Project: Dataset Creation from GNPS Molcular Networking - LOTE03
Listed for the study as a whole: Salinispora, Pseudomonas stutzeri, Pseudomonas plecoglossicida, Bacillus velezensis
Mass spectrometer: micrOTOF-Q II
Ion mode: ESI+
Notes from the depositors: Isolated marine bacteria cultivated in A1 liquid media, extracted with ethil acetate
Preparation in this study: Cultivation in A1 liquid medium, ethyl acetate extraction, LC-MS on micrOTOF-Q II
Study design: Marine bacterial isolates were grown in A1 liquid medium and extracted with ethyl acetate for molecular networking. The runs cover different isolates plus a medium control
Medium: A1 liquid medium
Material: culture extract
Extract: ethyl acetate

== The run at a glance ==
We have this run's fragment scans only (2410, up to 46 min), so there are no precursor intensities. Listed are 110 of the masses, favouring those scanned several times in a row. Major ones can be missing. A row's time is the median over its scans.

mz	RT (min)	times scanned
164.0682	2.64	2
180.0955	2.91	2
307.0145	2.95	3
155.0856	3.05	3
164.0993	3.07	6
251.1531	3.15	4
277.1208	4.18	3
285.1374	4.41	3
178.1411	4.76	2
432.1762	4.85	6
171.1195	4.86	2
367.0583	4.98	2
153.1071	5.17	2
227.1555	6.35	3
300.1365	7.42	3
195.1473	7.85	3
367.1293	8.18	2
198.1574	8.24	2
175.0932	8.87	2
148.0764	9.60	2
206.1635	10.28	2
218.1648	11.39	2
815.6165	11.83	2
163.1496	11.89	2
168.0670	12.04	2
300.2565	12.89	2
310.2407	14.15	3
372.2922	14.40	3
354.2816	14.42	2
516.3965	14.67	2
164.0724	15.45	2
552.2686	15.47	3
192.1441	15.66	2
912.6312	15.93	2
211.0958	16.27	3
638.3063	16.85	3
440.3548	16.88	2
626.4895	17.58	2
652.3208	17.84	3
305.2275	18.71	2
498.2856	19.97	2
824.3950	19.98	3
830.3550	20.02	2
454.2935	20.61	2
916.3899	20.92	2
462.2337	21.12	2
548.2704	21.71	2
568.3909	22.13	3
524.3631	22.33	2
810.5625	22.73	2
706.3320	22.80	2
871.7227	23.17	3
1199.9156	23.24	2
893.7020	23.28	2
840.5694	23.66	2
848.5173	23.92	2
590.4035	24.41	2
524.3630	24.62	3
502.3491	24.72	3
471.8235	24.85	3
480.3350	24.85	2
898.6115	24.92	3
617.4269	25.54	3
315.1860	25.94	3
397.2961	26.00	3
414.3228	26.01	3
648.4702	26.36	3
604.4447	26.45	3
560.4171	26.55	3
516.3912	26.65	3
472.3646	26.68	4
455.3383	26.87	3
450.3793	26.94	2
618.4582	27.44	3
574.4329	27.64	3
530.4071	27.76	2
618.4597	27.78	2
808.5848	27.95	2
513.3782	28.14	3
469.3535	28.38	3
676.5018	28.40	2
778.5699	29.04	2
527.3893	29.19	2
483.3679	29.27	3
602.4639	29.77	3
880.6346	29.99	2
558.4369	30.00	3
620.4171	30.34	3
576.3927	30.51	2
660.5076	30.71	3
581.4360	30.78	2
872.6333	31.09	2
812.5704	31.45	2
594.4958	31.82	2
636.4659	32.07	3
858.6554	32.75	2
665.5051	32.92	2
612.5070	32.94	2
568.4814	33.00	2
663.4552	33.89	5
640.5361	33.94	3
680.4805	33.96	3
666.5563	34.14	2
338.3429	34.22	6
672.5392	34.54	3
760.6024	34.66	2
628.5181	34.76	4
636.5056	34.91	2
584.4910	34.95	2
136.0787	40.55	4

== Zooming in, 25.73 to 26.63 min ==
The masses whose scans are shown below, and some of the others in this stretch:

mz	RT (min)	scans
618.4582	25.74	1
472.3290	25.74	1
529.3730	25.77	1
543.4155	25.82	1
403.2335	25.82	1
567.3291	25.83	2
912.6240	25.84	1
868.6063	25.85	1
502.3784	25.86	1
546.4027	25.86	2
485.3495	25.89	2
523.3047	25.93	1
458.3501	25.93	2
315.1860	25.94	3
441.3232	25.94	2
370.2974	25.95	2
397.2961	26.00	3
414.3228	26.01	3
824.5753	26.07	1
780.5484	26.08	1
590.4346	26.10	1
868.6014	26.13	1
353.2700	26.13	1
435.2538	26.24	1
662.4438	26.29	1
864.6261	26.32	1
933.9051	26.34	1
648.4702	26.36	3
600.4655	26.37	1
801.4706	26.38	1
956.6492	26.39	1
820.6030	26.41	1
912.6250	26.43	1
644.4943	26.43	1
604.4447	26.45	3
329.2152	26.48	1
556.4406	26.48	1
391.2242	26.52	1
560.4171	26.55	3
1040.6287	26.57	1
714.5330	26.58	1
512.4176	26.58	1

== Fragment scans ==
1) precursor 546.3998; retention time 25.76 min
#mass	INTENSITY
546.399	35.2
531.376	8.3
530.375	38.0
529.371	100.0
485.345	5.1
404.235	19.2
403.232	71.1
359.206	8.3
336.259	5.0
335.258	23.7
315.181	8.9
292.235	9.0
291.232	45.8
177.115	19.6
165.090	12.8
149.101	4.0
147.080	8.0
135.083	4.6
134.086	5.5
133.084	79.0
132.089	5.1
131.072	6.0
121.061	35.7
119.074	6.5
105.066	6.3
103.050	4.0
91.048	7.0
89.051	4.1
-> Ion formula C29H56NO8+; adduct and structure open.
Annotated peaks: 131.072 C6H11O3+ | 147.080 C10H11O+ | 165.090 C10H13O2+ | 291.232 C19H31O2+ | 315.181 C16H27O6+ | 359.206 C18H31O7+ | 403.232 C20H35O8+ | 485.345 C27H49O7+ (C2H7NO lost) | 529.371 C29H53O8+ (NH3 lost) | 546.399 C29H56NO8+ precursor

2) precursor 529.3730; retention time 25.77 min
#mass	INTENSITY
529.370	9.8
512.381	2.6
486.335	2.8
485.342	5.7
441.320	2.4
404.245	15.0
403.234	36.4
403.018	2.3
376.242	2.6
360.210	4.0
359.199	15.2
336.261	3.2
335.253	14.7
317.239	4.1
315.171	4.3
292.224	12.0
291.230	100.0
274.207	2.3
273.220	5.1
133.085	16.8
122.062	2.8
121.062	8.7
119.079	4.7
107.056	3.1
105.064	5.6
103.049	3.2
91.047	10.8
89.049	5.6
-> Best ion formula, uncertain: C29H53O8+. Another ion of the same compound would help confirm this.
Annotated peaks: 273.220 C19H29O+ | 291.230 C19H31O2+ | 403.234 C20H35O8+ | 485.342 C27H49O7+ (C2H4O lost) | 529.370 C29H53O8+ precursor

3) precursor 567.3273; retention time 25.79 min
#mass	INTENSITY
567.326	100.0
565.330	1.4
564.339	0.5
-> Best ion formula, uncertain: C29H52KO8+. Another ion of the same compound would help confirm this.

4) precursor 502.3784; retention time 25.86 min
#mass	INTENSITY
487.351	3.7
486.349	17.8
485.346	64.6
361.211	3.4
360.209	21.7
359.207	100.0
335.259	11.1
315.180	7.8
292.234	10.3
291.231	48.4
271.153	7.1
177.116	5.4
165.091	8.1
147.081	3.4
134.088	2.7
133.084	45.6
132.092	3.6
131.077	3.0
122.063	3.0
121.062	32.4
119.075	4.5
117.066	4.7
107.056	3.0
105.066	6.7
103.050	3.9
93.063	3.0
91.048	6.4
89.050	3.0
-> Likely formula C27H48O7 ([M+NH4]+, ion C27H52NO7+). Much of the strong signal is not assigned to this ion.

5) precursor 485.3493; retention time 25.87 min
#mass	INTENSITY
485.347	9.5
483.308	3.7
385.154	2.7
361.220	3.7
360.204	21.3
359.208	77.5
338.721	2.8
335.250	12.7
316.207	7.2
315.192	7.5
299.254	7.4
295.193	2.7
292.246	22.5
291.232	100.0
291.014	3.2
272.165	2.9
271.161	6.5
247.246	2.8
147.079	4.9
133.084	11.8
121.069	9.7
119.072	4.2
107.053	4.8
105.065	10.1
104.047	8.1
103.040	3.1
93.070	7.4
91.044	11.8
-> Elutes with scan 4, and together they fit one molecule, C27H48O7, as [M+NH4]+ there and [M+H]+ here. That would make the ion C27H49O7+.
Annotated peaks: 93.070 C7H9+ | 147.079 C10H11O+ | 291.232 C19H31O2+ | 359.208 C18H31O7+ | 485.347 C27H49O7+ precursor

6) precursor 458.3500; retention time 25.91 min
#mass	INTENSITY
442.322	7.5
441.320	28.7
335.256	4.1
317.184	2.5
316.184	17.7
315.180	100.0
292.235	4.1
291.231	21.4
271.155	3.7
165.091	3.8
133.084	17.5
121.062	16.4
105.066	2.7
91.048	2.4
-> Likely formula C25H44O6 ([M+NH4]+, ion C25H48NO6+).
Ranked candidates for C25H44O6 [M+NH4]+: CCCCCCC(C)(C)c1ccc(OCCOCCOCCOCCOCCO)cc1: 26% | CCCCCCCCCc1ccc(OCCOCCOCCOCCOCCO)cc1: 11% | CCCCCC(C)(CC)c1ccc(OCCOCCOCCOCCOCCO)cc1: 4% | not listed: 59%
Annotated peaks: 315.180 C16H27O6+ | 441.320 C25H45O6+ (NH3 lost)

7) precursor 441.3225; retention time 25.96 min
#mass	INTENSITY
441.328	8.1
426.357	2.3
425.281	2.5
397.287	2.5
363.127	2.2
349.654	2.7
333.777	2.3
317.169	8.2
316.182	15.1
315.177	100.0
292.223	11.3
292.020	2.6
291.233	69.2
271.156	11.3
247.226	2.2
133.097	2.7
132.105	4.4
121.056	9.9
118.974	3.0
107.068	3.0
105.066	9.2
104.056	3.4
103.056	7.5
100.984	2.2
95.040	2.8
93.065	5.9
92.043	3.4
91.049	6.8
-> Elutes with scan 6, and together they fit one molecule, C25H44O6, as [M+NH4]+ there and [M+H]+ here. The ion is then C25H45O6+.
Annotated peaks: 103.056 C8H7+ | 271.156 C14H23O5+ | 291.233 C19H31O2+ | 315.177 C16H27O6+

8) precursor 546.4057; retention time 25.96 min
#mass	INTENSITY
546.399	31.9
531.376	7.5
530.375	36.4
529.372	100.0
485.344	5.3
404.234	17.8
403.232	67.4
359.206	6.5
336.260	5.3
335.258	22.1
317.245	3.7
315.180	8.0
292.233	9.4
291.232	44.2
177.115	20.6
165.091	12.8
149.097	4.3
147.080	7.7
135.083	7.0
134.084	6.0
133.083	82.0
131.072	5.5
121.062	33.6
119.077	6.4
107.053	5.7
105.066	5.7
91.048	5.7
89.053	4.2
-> Ion formula C29H56NO8+; adduct and structure open.
Annotated peaks: 147.080 C10H11O+ | 149.097 C10H13O+ | 165.091 C10H13O2+ | 291.232 C19H31O2+ | 315.180 C16H27O6+ | 359.206 C18H31O7+ | 403.232 C20H35O8+ | 485.344 C27H49O7+ (C2H7NO lost) | 529.372 C29H53O8+ (NH3 lost) | 546.399 C29H56NO8+ precursor

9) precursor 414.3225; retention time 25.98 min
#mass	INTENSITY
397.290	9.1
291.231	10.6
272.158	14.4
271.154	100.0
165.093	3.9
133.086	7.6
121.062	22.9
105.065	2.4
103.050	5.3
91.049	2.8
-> [M+NH4]+ of C23H40O5; a weak lead is CCCCCCC(C)(C)c1ccc(OCCOCCOCCOCCO)cc1 or something close to it.
Ranked candidates for C23H40O5 [M+NH4]+: CCCCCCC(C)(C)c1ccc(OCCOCCOCCOCCO)cc1: 41% | not listed: 59%
Annotated peaks: 271.154 C14H23O5+

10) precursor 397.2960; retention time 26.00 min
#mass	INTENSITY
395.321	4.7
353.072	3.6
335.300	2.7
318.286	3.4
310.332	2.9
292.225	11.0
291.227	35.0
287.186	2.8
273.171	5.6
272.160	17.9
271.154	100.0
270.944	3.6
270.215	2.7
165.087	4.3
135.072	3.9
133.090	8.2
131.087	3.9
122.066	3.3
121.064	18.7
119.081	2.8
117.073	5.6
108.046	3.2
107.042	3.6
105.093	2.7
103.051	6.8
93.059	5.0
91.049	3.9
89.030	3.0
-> Comes out with scan 9, and the two masses fit one molecule, C23H40O5, as [M+NH4]+ there and [M+H]+ here. The ion is then C23H41O5+.
Annotated peaks: 121.064 C8H9O+ | 271.154 C14H23O5+ | 273.171 C14H25O5+

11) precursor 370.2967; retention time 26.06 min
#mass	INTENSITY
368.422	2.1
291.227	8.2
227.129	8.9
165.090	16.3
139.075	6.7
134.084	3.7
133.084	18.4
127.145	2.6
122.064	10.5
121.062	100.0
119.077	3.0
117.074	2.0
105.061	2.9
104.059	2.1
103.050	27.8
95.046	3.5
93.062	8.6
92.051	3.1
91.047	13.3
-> Best ion formula, uncertain: C21H40NO4+. This scan alone may not settle the call. Much of the strong signal is not assigned to this ion.

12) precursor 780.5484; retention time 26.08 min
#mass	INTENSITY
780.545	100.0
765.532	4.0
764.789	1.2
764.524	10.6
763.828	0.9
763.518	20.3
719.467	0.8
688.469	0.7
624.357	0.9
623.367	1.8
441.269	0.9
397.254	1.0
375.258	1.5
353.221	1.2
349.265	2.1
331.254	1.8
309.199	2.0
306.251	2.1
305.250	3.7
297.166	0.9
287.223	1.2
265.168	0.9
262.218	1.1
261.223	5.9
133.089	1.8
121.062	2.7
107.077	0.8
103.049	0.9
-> Ion formula C40H78NO13+; adduct and structure open.
Annotated peaks: 261.223 C18H29O+ | 262.218 C17H28NO+ | 287.223 C16H31O4+ | 297.166 C23H21+ | 305.250 C20H33O2+ | 397.254 C29H33O+ | 441.269 C20H41O10+ | 623.367 C30H55O13+ | 624.357 C29H54NO13+ | 763.518 C40H75O13+ (NH3 lost) | 764.524 C39H74NO13+ (CH4 lost) | 780.545 C40H78NO13+ precursor

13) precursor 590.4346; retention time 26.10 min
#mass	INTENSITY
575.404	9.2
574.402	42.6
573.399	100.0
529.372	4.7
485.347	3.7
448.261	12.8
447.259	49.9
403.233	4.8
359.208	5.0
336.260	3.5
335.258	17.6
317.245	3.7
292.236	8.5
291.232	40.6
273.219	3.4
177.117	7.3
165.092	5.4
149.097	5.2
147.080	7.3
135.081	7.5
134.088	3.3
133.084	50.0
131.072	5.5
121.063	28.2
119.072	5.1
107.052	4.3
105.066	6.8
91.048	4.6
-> Best ion formula, uncertain: C31H60NO9+.
Annotated peaks: 119.072 C5H11O3+ | 131.072 C6H11O3+ | 135.081 C9H11O+ | 147.080 C10H11O+ | 149.097 C10H13O+ | 165.092 C10H13O2+ | 291.232 C19H31O2+ | 359.208 C18H31O7+ | 403.233 C20H35O8+ | 447.259 C22H39O9+ | 529.372 C29H53O8+ (C2H7NO lost) | 573.399 C31H57O9+ (NH3 lost)

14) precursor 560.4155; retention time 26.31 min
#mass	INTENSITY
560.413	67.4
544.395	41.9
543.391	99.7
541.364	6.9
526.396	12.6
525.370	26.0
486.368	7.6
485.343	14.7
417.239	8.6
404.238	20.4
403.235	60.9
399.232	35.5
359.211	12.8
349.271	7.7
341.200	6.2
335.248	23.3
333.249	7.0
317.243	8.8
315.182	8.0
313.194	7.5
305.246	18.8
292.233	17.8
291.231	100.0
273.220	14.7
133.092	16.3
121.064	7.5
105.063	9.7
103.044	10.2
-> Likely formula C30H54O8 ([M+NH4]+, ion C30H58NO8+).
Annotated peaks: 121.064 C8H9O+ | 273.220 C19H29O+ | 291.231 C19H31O2+ | 305.246 C20H33O2+ | 315.182 C16H27O6+ | 359.211 C18H31O7+ | 403.235 C20H35O8+ | 485.343 C27H49O7+ (C3H9NO lost) | 543.391 C30H55O8+ (NH3 lost) | 560.413 C30H58NO8+ precursor

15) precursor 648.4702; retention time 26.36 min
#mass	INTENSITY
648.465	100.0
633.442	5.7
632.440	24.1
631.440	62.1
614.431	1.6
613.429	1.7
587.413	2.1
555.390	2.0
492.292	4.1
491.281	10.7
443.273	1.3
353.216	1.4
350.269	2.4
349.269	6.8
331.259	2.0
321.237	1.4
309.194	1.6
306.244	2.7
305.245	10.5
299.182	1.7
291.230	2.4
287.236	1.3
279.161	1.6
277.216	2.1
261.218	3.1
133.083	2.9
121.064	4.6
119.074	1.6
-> Ion formula C34H66NO10+; adduct and structure open.
Annotated peaks: 121.064 C8H9O+ | 305.245 C20H33O2+ | 306.244 C19H32NO2+ | 491.281 C24H43O10+ | 631.440 C34H63O10+ (NH3 lost) | 648.465 C34H66NO10+ precursor

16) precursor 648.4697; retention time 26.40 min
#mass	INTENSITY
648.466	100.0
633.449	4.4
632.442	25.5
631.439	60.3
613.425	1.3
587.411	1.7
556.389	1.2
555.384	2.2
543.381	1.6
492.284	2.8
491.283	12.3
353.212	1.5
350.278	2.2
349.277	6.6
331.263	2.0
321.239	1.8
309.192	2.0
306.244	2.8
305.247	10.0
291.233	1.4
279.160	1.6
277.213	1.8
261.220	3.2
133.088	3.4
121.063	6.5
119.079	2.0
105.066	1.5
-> Ion formula C34H66NO10+; adduct and structure open.
Annotated peaks: 261.220 C18H29O+ | 305.247 C20H33O2+ | 306.244 C19H32NO2+ | 491.283 C24H43O10+ | 631.439 C34H63O10+ (NH3 lost) | 648.466 C34H66NO10+ precursor

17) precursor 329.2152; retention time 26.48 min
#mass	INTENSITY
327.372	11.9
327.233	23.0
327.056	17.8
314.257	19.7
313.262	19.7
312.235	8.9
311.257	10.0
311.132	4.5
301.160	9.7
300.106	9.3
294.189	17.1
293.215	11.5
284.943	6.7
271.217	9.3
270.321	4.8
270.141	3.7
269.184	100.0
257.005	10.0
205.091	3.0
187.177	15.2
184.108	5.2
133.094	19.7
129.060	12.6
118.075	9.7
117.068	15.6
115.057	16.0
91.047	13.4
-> Best ion formula, uncertain: C21H29O3+. This scan alone may not settle the call. Much of the strong signal is not assigned to this ion.

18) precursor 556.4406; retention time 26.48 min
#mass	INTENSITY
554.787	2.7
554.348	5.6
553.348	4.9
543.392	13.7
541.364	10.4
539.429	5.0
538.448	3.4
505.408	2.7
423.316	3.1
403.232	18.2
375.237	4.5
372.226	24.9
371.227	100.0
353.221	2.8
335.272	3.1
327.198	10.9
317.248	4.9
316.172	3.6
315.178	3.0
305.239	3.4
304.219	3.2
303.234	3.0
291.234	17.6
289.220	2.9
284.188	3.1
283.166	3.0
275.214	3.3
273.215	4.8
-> Best ion formula, uncertain: C28H62NO9+.
Annotated peaks: 291.234 C19H31O2+ | 327.198 C14H31O8+ | 371.227 C16H35O9+ | 372.226 C15H34NO9+

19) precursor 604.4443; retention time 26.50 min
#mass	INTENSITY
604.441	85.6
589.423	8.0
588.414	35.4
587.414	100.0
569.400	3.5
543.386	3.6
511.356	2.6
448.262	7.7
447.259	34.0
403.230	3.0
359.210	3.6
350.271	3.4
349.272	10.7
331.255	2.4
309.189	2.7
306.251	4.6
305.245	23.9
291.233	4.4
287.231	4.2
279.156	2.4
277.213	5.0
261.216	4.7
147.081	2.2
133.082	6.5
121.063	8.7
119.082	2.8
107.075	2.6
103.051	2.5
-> Best ion formula, uncertain: C32H62NO9+.
Annotated peaks: 121.063 C8H9O+ | 291.233 C19H31O2+ | 305.245 C20H33O2+ | 447.259 C22H39O9+ | 587.414 C32H59O9+ (NH3 lost) | 604.441 C32H62NO9+ precursor

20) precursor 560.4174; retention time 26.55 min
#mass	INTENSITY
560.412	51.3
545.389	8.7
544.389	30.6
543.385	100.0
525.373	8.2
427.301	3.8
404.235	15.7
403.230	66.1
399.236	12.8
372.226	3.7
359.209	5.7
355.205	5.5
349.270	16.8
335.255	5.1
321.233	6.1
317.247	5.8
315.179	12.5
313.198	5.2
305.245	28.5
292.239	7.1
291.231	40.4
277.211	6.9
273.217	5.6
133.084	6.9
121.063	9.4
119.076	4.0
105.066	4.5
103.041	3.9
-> Likely formula C30H54O8 ([M+NH4]+, ion C30H58NO8+).
Annotated peaks: 121.063 C8H9O+ | 291.231 C19H31O2+ | 305.245 C20H33O2+ | 313.198 C17H29O5+ | 315.179 C16H27O6+ | 359.209 C18H31O7+ | 403.230 C20H35O8+ | 543.385 C30H55O8+ (NH3 lost) | 560.412 C30H58NO8+ precursor

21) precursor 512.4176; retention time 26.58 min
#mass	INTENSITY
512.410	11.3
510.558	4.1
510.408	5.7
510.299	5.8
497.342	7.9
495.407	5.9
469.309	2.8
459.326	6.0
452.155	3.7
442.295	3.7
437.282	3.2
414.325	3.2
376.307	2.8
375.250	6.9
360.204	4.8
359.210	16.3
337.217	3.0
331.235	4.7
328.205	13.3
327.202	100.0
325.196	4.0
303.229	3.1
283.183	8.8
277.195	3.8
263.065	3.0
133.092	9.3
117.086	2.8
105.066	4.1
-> Likely Dodecylheptaglycol, CCCCCCCCCCCCOCCOCCOCCOCCOCCOCCOCCO or a close isomer (C26H54O8, [M+NH4]+).
Annotated peaks: 327.202 C14H31O8+ | 512.410 C26H58NO8+ precursor

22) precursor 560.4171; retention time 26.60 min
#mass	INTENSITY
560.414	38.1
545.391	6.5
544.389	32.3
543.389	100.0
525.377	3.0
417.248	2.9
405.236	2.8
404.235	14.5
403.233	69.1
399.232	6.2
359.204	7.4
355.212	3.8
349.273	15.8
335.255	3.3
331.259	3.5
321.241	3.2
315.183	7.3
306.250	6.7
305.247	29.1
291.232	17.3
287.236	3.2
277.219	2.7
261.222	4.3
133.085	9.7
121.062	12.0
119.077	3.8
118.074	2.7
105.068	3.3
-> Ion formula C30H58NO8+; adduct and structure open.
Annotated peaks: 261.222 C18H29O+ | 291.232 C19H31O2+ | 305.247 C20H33O2+ | 315.183 C16H27O6+ | 359.204 C18H31O7+ | 403.233 C20H35O8+ | 543.389 C30H55O8+ (NH3 lost) | 544.389 C29H54NO8+ (CH4 lost) | 560.414 C30H58NO8+ precursor

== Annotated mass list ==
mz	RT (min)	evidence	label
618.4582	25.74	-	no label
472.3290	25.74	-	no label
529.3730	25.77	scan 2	tentatively C29H53O8+, in a PEG-type series, so probably a contaminant
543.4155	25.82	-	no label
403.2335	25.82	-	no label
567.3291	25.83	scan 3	tentatively C29H52KO8+
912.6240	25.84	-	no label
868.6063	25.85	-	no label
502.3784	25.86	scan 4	probably C27H48O7 [M+NH4]+ (the spectrum may be mixed), in a PEG-type series, so probably a contaminant
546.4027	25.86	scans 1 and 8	C29H56NO8+, in a PEG-type series, so probably a contaminant
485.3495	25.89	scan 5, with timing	probably [M+H]+ of the molecule that gives 502.3784 (C27H48O7), in a PEG-type series, so probably a contaminant
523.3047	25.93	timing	probably [M+K]+ of the molecule that gives 502.3784 (C27H48O7), in a PEG-type series, so probably a contaminant
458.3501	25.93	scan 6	probably C25H44O6 [M+NH4]+, in a PEG-type series, so probably a contaminant
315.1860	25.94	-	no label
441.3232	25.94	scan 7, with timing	probably [M+H]+ of the molecule that gives 458.3501 (C25H44O6), in a PEG-type series, so probably a contaminant
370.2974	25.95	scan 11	tentatively C21H40NO4+ (the spectrum may be mixed), in a PEG-type series, so probably a contaminant
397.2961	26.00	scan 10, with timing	probably [M+H]+ of the molecule that gives 414.3228 (tentatively CCCCCCC(C)(C)c1ccc(OCCOCCOCCOCCO)cc1 or an isomer), usually a lab contaminant
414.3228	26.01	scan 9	tentatively CCCCCCC(C)(C)c1ccc(OCCOCCOCCOCCO)cc1 or an isomer, C23H40O5 [M+NH4]+, usually a lab contaminant
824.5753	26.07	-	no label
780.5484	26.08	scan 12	C40H78NO13+
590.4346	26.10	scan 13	tentatively C31H60NO9+
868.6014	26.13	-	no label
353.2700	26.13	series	probably a PEG-type polymer or detergent, one of a series 44.026 Da apart in neutral mass
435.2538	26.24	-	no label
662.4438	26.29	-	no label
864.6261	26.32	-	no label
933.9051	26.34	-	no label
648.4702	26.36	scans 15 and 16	C34H66NO10+, in a PEG-type series, so probably a contaminant
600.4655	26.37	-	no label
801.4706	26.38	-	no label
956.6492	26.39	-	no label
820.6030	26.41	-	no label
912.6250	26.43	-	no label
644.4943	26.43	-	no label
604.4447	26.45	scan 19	tentatively C32H62NO9+, in a PEG-type series, so probably a contaminant
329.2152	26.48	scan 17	tentatively C21H29O3+ (the spectrum may be mixed)
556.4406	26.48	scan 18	tentatively C28H62NO9+
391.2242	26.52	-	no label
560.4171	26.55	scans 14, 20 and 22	probably C30H54O8 [M+NH4]+, in a PEG-type series, so probably a contaminant
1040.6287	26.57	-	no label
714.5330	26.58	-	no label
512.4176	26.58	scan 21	likely Dodecylheptaglycol or an isomer, C26H54O8 [M+NH4]+, usually a lab contaminant

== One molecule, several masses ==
- At 25.86 min, 3 masses probably come from one molecule, C27H48O7, in a PEG-type series, so probably a contaminant: 502.3784 [M+NH4]+, 485.3495 [M+H]+ and 523.3047 [M+K]+.
- At 25.93 min, 2 masses probably come from one molecule, C25H44O6, in a PEG-type series, so probably a contaminant: 458.3501 [M+NH4]+ and 441.3232 [M+H]+.
- At 26.01 min, 2 masses probably come from one molecule, tentatively CCCCCCC(C)(C)c1ccc(OCCOCCOCCOCCO)cc1 or an isomer (C23H40O5), usually a lab contaminant: 414.3228 [M+NH4]+ and 397.2961 [M+H]+.